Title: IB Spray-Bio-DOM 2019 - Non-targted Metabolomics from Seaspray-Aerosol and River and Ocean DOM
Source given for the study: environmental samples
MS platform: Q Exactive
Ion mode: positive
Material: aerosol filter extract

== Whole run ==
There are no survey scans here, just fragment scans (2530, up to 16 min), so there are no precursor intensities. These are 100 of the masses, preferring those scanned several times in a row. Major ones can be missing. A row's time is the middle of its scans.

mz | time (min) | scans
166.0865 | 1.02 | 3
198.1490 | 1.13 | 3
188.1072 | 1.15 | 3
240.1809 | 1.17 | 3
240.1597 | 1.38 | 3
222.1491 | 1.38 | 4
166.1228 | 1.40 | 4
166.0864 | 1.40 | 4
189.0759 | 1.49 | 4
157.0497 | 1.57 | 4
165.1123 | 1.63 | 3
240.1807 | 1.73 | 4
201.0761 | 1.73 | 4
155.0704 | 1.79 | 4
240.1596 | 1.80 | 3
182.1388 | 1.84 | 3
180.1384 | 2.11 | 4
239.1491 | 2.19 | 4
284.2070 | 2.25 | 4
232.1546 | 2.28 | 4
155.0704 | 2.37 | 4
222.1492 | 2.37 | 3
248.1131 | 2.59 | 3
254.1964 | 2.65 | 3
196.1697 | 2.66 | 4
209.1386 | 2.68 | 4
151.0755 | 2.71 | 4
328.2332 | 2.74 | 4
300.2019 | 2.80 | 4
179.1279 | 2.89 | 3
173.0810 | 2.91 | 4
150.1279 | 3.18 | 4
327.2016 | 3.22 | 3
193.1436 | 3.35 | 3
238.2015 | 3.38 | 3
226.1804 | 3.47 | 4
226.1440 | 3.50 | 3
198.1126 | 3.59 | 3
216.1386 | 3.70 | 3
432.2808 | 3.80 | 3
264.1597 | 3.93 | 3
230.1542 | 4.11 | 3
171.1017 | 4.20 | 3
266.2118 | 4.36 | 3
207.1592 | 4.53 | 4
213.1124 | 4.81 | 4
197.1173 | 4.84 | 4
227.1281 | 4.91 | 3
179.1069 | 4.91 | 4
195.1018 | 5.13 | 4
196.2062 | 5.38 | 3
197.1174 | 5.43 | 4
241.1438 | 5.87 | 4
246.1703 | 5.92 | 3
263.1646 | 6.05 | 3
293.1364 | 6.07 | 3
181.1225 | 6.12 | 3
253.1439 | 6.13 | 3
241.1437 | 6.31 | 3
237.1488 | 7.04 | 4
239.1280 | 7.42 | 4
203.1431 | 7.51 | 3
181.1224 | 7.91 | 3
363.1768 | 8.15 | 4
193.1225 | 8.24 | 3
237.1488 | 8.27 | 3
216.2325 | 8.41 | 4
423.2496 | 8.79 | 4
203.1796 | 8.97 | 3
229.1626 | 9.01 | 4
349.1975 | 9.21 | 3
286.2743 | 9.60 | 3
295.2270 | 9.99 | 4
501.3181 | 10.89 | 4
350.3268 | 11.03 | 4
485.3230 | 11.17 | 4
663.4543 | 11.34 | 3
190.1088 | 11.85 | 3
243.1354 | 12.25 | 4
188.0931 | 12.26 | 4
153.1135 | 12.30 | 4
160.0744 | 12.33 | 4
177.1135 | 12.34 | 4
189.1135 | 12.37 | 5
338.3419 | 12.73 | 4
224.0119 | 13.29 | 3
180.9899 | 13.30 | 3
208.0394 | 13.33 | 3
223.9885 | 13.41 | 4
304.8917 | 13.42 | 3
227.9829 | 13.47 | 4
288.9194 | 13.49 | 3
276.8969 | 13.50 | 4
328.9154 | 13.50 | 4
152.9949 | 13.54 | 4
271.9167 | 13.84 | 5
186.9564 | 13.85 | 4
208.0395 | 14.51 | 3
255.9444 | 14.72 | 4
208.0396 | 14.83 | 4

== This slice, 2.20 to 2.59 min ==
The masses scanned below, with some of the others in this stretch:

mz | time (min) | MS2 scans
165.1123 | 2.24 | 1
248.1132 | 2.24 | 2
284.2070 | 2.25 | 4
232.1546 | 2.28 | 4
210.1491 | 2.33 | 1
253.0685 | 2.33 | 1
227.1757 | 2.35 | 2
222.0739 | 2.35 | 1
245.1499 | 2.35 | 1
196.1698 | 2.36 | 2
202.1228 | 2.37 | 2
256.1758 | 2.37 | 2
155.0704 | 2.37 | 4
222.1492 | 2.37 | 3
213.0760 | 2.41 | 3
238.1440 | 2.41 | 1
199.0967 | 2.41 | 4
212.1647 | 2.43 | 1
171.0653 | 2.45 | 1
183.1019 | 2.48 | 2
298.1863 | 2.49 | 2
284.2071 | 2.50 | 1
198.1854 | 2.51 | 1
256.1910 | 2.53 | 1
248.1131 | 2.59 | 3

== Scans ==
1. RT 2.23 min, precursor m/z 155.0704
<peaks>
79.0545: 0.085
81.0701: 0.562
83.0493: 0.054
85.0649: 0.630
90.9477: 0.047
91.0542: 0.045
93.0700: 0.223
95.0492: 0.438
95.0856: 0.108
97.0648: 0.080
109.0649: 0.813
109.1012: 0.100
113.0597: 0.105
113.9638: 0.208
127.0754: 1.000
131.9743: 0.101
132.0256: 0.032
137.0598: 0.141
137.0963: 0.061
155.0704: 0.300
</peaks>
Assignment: Fragments: 127.0754 C7H11O2+, 109.0649 C7H9O+. The ion is C8H11O3+.

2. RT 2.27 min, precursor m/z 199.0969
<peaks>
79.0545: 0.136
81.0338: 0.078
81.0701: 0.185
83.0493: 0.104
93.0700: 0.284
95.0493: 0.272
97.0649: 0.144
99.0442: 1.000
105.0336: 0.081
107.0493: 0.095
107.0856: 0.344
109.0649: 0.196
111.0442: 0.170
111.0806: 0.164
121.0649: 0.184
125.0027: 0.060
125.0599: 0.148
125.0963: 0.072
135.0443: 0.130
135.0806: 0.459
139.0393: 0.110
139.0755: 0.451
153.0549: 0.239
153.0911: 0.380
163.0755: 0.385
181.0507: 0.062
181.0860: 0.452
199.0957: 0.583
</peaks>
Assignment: Fragment formulas: 181.0860 C10H13O3+, 163.0755 C10H11O2+, 153.0911 C9H13O2+, 139.0755 C8H11O2+, 135.0806 C9H11O+, 99.0442 C5H7O2+. Likely formula C10H14O4 ([M+H]+, ion C10H15O4+).

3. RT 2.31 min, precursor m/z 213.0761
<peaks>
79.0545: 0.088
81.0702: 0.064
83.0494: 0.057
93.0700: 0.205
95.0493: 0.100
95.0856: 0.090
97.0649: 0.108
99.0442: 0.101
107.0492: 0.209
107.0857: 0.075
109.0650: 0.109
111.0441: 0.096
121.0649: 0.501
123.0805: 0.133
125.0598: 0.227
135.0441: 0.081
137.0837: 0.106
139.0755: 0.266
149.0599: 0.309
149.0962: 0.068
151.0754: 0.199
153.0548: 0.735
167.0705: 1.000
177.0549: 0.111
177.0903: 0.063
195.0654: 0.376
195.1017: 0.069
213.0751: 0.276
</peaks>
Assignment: Fragments: 167.0705 C9H11O3+, 153.0548 C8H9O3+, 121.0649 C8H9O+. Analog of Hydroxyphenyllactic acid (O=C(O)C(O)Cc1ccc(O)cc1); mass difference +30.0106, +CH2O. So [M+H]+ of C10H12O5. The link is tentative.

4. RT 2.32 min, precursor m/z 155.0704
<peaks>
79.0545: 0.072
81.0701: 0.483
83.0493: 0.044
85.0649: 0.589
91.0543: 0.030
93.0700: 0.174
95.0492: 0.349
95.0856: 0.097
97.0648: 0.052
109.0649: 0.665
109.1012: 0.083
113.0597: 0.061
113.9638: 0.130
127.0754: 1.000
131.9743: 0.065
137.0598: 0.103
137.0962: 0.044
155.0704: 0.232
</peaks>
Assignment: The ion is C8H11O3+.

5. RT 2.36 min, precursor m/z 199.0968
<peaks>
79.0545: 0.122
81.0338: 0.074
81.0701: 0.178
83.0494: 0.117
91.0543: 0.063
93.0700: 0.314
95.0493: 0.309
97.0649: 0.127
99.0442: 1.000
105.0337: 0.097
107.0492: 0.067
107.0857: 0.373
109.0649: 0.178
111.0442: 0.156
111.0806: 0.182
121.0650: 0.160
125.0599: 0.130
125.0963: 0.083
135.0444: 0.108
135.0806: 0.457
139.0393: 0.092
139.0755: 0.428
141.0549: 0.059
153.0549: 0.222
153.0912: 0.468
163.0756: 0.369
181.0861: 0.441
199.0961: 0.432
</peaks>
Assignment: Peaks explained: 181.0861 C10H13O3+, 153.0912 C9H13O2+, 135.0806 C9H11O+, 99.0442 C5H7O2+. Likely formula C10H14O4 ([M+H]+, ion C10H15O4+).

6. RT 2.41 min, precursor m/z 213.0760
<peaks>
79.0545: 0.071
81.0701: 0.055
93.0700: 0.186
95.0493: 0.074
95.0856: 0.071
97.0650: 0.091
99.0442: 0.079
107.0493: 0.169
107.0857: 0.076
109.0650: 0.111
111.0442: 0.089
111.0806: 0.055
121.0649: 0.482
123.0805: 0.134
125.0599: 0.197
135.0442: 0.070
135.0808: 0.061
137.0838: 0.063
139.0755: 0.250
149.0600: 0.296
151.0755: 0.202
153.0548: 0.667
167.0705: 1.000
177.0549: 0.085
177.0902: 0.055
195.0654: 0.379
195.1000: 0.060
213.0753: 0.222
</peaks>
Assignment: Fragments: 167.0705 C9H11O3+, 153.0548 C8H9O3+. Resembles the [M+H]+ spectrum of Hydroxyphenyllactic acid (O=C(O)C(O)Cc1ccc(O)cc1, m/z 183.0652); the precursor differs by +CH2O. Likely C10H12O5, observed as [M+H]+. The scaffold is a hypothesis.

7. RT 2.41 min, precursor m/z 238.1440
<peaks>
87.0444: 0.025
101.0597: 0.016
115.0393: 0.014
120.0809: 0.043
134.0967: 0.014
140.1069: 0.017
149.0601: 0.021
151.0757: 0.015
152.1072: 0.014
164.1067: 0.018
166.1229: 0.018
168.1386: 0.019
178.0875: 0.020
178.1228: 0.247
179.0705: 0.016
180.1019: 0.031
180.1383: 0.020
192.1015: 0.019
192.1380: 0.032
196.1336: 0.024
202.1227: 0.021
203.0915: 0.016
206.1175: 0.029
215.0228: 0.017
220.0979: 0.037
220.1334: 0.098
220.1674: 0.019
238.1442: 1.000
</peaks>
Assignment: Fragments: 220.1334 C13H18NO2+, 206.1175 C12H16NO2+, 192.1380 C12H18NO+, 180.1019 C10H14NO2+, 178.1228 C11H16NO+, 120.0809 C8H10N+. The ion is C13H20NO3+.

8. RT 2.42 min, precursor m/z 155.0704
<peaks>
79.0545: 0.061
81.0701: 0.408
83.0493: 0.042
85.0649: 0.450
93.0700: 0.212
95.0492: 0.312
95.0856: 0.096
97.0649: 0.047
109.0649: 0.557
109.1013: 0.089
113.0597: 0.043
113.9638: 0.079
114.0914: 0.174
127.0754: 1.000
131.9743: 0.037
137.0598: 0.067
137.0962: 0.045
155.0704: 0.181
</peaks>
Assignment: The ion is C8H11O3+.

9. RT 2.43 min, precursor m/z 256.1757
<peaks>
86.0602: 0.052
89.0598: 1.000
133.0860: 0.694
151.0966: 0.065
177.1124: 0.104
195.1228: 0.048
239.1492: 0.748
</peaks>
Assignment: Fragments: 239.1492 C10H23O6+, 195.1228 C8H19O5+, 177.1124 C8H17O4+, 151.0966 C6H15O4+, 89.0598 C4H9O2+. C10H22O6, seen as [M+NH4]+; assigned to pentaethylene glycol, OCCOCCOCCOCCOCCO. Likely class: Organooxygen compounds.
Chance of each structure for C10H22O6 [M+NH4]+: pentaethylene glycol, OCCOCCOCCOCCOCCO: 0.91; other: 0.09

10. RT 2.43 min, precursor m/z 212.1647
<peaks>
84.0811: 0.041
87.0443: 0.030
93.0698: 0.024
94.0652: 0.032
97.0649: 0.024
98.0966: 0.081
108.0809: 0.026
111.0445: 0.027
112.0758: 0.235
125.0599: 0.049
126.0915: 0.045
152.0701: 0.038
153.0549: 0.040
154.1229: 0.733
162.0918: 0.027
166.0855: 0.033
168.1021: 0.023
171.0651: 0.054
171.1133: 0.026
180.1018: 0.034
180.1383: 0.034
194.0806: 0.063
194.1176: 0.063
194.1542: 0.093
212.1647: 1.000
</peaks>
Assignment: The ion is C12H22NO2+.

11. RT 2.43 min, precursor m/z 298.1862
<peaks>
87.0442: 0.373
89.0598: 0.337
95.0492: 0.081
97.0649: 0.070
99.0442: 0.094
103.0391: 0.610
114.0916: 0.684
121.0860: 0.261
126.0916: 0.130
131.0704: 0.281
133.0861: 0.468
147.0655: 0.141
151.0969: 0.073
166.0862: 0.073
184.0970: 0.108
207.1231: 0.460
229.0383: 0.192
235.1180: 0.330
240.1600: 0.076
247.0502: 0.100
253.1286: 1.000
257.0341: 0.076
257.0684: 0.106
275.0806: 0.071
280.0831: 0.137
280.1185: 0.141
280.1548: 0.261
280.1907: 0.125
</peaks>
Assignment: Mass differences fit C2H7N to 253.1286, C3H9NO2 to 207.1231. The ion is C12H28NO7+. A better scan would help confirm this.

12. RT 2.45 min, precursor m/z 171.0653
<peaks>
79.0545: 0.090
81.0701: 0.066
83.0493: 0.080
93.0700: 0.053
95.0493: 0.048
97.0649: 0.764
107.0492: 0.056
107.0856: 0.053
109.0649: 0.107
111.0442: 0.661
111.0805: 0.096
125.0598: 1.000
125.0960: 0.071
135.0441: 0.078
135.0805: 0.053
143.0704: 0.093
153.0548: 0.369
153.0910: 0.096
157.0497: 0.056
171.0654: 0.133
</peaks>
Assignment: Assigned ions: 125.0598 C7H9O2+, 111.0442 C6H7O2+, 97.0649 C6H9O+. The ion is C8H11O4+.

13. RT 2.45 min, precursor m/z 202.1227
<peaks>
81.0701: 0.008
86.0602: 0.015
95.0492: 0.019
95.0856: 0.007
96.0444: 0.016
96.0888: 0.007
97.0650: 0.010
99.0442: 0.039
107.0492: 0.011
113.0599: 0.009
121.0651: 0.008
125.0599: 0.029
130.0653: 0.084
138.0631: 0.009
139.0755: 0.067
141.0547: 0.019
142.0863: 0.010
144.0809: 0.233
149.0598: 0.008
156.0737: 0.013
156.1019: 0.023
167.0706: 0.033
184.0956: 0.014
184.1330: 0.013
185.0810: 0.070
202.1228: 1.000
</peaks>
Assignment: Peaks explained: 144.0809 C10H10N+, 130.0653 C9H8N+, 96.0444 C5H6NO+, 95.0492 C6H7O+. Best ion formula, uncertain: C13H16NO+.
Chance of each structure for C13H15NO [M+H]+: 5-(1H-indol-3-yl)pentan-2-one, CC(=O)CCCc1c[nH]c2ccccc12: 0.13; other: 0.87

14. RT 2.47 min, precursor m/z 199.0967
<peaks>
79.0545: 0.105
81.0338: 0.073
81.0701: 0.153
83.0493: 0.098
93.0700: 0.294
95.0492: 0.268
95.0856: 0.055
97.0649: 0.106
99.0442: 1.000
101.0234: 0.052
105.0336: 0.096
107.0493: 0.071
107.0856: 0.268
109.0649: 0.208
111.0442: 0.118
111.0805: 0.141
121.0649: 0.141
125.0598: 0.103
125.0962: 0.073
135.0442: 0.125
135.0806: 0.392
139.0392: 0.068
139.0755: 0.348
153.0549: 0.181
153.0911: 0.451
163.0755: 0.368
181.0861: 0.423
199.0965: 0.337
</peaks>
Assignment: Likely formula C10H14O4 ([M+H]+, ion C10H15O4+).
Chance of each structure for C10H14O4 [M+H]+: 1-(2-methyl-5-oxooxolan-2-yl)pentane-1,4-dione, CC(=O)CCC(=O)C1(C)CCC(=O)O1: 0.20; other: 0.80

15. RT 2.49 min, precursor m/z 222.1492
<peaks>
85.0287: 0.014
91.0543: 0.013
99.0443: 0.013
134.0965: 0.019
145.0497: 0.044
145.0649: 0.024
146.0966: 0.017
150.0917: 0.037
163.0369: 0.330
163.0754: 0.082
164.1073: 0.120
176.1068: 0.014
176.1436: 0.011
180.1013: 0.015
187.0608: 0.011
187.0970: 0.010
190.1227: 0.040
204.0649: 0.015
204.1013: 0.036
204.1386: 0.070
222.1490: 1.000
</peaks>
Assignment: Mass differences fit H2O to 204.1386, CH4O to 190.1227, C3H9N to 163.0754. Assigned ions: 204.1386 C13H18NO+, 190.1227 C12H16NO+, 164.1073 C10H14NO+, 163.0754 C10H11O2+. Best ion formula, uncertain: C13H20NO2+.

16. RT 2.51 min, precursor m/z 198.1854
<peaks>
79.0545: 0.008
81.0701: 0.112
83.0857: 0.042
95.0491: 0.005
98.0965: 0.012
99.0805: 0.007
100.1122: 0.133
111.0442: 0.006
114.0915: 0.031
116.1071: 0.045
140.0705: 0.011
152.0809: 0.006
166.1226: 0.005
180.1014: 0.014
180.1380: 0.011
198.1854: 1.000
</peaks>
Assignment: Assigned product ions: 116.1071 C6H14NO+, 100.1122 C6H14N+, 81.0701 C6H9+. Likely formula C12H23NO ([M+H]+, ion C12H24NO+).

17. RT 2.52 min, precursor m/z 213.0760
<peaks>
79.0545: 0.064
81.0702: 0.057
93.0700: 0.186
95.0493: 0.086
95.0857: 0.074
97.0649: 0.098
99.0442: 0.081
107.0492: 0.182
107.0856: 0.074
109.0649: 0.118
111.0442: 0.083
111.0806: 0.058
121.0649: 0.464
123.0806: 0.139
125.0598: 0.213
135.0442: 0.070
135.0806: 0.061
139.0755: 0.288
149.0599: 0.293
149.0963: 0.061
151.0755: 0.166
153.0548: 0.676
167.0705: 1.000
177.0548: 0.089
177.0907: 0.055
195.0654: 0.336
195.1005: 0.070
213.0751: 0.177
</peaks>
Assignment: Fragment formulas: 167.0705 C9H11O3+, 153.0548 C8H9O3+, 121.0649 C8H9O+. Level 3: related to the [M+H]+ ion of Hydroxyphenyllactic acid, O=C(O)C(O)Cc1ccc(O)cc1, with +CH2O (+30.0106 Da). Ion C10H13O5+, neutral C10H12O5. The link is tentative.

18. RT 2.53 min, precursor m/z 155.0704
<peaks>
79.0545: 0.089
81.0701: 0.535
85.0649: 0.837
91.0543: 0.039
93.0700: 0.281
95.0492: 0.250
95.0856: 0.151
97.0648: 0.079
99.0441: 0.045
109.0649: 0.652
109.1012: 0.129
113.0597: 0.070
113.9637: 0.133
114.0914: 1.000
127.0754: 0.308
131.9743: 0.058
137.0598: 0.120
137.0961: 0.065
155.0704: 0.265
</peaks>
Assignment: Mass differences fit CO to 127.0754, CH2O2 to 109.0649, C2H4O2 to 95.0492, C2H2O3 to 81.0701. Fragment formulas: 127.0754 C7H11O2+, 109.0649 C7H9O+, 95.0492 C6H7O+, 93.0700 C7H9+, 85.0649 C5H9O+, 81.0701 C6H9+. The ion is C8H11O3+.

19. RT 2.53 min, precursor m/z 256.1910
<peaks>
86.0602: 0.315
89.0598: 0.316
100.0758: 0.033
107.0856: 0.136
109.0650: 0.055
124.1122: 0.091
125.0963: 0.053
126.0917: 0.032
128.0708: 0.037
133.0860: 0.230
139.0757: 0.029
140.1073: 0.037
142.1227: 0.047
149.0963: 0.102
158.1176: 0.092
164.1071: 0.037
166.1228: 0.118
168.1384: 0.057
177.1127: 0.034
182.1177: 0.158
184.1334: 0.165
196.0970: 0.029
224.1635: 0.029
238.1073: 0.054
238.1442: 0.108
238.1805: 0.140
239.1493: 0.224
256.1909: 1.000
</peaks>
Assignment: Assigned ions: 238.1805 C14H24NO2+, 184.1334 C10H18NO2+, 182.1177 C10H16NO2+, 166.1228 C10H16NO+, 107.0856 C8H11+, 86.0602 C4H8NO+. Best ion formula, uncertain: C14H26NO3+.

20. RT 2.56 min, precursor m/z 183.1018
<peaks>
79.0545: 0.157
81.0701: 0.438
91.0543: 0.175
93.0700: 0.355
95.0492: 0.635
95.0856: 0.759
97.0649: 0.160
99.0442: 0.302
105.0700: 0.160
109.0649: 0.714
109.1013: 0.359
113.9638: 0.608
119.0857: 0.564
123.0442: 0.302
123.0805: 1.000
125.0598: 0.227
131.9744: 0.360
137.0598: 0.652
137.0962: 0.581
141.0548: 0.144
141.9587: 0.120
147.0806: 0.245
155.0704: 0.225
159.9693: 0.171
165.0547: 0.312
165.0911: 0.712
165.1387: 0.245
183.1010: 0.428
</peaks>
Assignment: Peaks explained: 165.0911 C10H13O2+, 137.0962 C9H13O+, 137.0598 C8H9O2+, 109.0649 C7H9O+, 95.0856 C7H11+, 95.0492 C6H7O+. Likely formula C10H14O3 ([M+H]+, ion C10H15O3+).

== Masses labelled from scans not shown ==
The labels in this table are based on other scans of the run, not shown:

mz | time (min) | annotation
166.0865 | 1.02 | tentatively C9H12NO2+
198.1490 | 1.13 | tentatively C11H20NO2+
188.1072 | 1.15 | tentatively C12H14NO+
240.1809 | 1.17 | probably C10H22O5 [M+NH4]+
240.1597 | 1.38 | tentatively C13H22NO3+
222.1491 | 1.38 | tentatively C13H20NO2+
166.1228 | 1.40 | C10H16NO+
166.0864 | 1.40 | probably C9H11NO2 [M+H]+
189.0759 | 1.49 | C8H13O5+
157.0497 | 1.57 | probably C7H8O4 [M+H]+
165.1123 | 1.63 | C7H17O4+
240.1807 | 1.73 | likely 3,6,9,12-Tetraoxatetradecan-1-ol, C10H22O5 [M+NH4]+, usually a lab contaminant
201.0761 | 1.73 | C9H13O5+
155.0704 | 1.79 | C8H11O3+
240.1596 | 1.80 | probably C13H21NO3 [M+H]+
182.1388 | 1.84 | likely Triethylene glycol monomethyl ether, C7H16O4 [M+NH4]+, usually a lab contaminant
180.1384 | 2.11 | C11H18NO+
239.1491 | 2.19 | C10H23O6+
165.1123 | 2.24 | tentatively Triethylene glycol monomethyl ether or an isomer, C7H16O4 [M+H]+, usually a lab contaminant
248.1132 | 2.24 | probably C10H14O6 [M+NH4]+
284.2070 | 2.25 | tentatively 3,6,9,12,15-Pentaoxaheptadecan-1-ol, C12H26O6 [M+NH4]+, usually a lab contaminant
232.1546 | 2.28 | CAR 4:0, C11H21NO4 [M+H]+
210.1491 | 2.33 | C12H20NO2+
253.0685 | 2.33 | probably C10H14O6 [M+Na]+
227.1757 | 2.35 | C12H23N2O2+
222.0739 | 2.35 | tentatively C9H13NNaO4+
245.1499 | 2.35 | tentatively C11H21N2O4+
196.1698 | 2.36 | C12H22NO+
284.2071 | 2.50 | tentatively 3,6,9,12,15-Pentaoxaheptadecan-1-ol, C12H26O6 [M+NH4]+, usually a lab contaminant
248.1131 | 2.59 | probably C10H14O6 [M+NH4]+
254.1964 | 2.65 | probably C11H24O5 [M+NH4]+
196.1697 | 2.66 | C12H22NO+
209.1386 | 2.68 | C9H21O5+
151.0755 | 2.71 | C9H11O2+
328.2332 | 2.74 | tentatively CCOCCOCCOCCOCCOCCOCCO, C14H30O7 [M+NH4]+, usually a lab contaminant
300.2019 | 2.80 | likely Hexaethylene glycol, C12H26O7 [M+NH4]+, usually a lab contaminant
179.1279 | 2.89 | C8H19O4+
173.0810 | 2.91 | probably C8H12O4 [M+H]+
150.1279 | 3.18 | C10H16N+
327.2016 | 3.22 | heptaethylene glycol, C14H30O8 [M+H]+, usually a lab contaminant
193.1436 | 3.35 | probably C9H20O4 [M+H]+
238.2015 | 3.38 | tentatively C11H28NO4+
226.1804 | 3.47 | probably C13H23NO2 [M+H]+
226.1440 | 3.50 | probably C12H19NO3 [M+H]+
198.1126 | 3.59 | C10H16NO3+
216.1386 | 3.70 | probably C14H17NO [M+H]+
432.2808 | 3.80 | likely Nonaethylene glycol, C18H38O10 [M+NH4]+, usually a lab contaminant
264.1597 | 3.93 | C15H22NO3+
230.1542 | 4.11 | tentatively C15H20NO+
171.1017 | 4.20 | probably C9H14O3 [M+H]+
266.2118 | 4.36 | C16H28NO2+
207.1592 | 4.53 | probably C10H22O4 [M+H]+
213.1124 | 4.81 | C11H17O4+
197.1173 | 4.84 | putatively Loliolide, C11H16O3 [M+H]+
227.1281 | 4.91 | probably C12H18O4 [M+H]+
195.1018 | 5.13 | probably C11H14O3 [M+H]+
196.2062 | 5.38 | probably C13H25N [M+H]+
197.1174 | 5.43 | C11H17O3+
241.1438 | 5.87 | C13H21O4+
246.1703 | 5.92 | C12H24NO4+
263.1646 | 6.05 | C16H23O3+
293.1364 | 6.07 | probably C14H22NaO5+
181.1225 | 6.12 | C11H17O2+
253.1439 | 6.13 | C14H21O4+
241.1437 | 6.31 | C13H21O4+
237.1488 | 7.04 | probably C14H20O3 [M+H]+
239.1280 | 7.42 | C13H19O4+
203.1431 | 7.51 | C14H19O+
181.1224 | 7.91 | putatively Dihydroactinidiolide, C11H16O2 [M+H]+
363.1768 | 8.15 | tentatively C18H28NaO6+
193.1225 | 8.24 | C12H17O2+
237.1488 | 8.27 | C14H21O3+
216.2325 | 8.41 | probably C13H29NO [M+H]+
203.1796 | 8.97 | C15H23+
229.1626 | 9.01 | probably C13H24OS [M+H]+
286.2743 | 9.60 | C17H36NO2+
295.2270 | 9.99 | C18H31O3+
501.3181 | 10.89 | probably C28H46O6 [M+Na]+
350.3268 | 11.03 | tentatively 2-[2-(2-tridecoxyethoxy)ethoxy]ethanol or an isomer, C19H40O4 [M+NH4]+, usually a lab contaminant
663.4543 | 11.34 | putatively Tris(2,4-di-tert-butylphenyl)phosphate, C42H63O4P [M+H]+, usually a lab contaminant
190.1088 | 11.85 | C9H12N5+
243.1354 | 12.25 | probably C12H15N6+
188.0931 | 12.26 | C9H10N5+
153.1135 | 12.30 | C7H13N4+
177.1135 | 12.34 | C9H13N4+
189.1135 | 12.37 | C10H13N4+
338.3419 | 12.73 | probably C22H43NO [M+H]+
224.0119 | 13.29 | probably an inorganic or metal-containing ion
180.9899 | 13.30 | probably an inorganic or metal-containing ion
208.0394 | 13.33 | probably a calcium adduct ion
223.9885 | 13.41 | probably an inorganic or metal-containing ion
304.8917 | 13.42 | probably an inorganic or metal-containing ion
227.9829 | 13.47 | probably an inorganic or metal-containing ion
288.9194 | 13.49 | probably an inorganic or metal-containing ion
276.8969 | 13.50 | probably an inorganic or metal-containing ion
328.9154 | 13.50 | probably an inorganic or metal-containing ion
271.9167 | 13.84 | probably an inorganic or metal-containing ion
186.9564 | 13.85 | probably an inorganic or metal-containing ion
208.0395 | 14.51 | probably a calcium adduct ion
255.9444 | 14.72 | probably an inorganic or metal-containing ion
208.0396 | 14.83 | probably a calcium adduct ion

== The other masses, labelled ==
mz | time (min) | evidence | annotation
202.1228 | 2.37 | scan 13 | tentatively C13H16NO+
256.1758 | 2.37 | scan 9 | pentaethylene glycol, C10H22O6 [M+NH4]+, usually a lab contaminant
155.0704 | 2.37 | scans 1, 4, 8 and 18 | C8H11O3+
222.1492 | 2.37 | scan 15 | tentatively C13H20NO2+
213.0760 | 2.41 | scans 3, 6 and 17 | probably C10H12O5 [M+H]+
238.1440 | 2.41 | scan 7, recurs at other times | C13H20NO3+ (perhaps background, or a peak's tail)
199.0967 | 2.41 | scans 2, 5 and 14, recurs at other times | probably C10H14O4 [M+H]+ (perhaps background, or a peak's tail)
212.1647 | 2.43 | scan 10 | C12H22NO2+
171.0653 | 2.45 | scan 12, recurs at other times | C8H11O4+ (perhaps background, or a peak's tail)
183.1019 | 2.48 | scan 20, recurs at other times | probably C10H14O3 [M+H]+ (perhaps background, or a peak's tail)
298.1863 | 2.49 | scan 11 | probably C12H28NO7+
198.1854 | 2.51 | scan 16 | probably C12H23NO [M+H]+
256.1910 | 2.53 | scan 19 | tentatively C14H26NO3+
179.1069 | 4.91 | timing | probably [M+H-H2O]+ of the molecule that gives 197.1173 (putatively Loliolide)
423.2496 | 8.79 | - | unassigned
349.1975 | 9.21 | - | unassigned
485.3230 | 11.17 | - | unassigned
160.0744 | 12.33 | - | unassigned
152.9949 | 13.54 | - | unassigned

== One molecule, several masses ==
- At 4.84 min, 2 masses probably come from one molecule, putatively Loliolide (C11H16O3): 197.1173 [M+H]+ and 179.1069 [M+H-H2O]+.